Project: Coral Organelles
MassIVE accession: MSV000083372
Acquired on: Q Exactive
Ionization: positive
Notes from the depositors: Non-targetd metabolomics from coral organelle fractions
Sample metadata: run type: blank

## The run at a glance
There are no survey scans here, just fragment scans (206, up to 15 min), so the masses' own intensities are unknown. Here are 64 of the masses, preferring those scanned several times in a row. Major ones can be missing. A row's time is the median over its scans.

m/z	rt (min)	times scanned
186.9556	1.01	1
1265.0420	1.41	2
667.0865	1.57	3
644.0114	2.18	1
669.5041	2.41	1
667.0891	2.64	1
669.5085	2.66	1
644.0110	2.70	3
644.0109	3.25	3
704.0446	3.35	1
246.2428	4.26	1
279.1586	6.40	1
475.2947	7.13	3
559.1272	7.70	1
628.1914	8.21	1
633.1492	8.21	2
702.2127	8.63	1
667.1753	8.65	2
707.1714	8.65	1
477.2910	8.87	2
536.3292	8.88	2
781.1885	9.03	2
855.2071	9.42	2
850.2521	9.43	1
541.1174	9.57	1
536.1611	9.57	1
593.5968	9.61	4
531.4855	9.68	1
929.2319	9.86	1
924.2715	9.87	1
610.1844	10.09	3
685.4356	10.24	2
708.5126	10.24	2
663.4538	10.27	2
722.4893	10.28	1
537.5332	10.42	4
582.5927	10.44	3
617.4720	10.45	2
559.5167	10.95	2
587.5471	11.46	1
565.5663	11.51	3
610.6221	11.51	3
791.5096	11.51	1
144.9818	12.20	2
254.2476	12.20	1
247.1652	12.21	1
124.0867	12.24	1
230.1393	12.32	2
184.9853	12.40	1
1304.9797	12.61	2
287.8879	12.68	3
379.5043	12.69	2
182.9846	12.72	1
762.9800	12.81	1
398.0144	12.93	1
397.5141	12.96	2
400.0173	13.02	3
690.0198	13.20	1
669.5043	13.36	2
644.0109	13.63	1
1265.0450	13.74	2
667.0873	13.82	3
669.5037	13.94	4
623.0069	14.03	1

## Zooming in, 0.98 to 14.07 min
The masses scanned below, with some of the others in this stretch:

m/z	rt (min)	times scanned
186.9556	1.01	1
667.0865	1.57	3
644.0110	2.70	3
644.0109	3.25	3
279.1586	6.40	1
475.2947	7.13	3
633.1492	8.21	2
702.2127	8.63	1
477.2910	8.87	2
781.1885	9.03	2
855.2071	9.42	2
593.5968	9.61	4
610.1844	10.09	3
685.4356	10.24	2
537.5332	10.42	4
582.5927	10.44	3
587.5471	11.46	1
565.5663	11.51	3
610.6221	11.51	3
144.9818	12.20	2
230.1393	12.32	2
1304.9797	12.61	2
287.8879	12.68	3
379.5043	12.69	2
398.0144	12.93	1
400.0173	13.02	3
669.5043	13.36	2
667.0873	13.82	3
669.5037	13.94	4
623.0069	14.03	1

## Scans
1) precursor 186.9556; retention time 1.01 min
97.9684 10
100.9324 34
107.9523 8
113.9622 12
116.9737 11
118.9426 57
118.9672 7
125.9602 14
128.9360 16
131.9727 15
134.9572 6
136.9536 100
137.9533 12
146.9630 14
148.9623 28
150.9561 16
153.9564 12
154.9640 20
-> Reads as inorganic or metal-containing ion.

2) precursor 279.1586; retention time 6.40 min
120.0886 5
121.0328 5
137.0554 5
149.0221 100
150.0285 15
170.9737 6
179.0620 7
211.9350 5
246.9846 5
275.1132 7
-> Tentative composition C16H23O4+.

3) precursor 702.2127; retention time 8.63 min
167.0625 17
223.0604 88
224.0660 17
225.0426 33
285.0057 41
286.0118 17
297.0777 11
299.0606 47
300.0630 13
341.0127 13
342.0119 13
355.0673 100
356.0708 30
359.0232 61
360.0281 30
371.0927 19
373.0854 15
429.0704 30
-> Reads as siloxane background ion.

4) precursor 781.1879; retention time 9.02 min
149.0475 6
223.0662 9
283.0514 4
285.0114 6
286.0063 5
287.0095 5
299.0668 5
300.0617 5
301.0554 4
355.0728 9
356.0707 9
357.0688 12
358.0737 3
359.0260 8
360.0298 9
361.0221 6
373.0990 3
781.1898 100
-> Reads as siloxane background ion. A better scan would help confirm this.

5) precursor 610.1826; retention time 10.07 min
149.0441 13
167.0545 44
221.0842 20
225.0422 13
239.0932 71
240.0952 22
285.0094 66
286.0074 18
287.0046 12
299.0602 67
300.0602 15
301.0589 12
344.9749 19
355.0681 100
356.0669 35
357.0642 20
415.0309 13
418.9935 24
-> Reads as siloxane background ion.

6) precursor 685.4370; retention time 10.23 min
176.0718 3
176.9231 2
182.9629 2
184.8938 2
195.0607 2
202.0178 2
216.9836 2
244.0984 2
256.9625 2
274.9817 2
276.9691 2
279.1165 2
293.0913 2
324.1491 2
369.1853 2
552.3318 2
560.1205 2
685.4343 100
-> Ion formula C42H63NaO4P+; adduct and structure open. Another ion of the same compound would help confirm this.

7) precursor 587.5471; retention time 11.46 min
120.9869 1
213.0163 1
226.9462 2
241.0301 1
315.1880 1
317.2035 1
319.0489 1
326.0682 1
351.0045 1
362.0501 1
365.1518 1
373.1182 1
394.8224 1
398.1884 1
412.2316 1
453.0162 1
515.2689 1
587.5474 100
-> Tentative composition C36H72N2NaO2+. Another ion of the same compound would help confirm this.

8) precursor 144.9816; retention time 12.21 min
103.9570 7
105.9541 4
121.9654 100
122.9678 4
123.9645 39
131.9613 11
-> Reads as inorganic or metal-containing ion.

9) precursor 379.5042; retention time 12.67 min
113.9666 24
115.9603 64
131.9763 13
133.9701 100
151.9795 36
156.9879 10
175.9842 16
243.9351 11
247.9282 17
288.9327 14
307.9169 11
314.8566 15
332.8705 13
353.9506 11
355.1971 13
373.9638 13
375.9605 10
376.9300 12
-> Reads as inorganic or metal-containing ion.

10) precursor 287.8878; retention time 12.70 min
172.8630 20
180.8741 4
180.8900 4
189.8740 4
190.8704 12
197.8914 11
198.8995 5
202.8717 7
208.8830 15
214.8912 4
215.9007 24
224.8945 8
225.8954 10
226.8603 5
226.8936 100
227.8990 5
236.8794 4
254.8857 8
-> Reads as inorganic or metal-containing ion.

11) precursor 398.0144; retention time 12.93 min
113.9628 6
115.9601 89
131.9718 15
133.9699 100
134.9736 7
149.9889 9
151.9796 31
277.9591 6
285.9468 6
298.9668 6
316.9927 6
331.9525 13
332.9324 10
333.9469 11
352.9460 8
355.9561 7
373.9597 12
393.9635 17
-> Reads as inorganic or metal-containing ion.

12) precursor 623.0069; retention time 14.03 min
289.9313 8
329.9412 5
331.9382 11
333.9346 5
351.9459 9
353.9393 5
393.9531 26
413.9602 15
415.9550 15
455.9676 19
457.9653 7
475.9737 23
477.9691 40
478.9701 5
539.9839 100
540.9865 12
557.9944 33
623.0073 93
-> Reads as inorganic or metal-containing ion.

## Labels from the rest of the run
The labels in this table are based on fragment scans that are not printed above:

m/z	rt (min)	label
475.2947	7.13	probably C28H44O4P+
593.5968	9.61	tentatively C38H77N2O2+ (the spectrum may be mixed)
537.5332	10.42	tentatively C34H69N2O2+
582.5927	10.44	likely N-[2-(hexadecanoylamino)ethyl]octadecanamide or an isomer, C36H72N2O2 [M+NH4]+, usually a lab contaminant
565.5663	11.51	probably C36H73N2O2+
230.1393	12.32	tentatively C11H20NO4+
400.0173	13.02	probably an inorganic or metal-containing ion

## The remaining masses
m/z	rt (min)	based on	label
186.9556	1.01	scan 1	probably an inorganic or metal-containing ion
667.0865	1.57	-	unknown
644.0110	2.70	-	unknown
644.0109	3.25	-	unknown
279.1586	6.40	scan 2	tentatively C16H23O4+
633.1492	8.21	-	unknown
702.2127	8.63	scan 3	probably a siloxane background ion
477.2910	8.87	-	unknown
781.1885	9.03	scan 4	probably a siloxane background ion
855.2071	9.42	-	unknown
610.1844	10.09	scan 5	probably a siloxane background ion
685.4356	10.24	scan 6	probably C42H63NaO4P+
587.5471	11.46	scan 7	tentatively C36H72N2NaO2+
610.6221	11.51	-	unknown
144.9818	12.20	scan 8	probably an inorganic or metal-containing ion
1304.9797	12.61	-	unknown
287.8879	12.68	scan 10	probably an inorganic or metal-containing ion
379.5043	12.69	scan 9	probably an inorganic or metal-containing ion
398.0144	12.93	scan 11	probably an inorganic or metal-containing ion
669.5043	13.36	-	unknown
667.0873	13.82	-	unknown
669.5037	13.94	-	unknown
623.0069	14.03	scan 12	probably an inorganic or metal-containing ion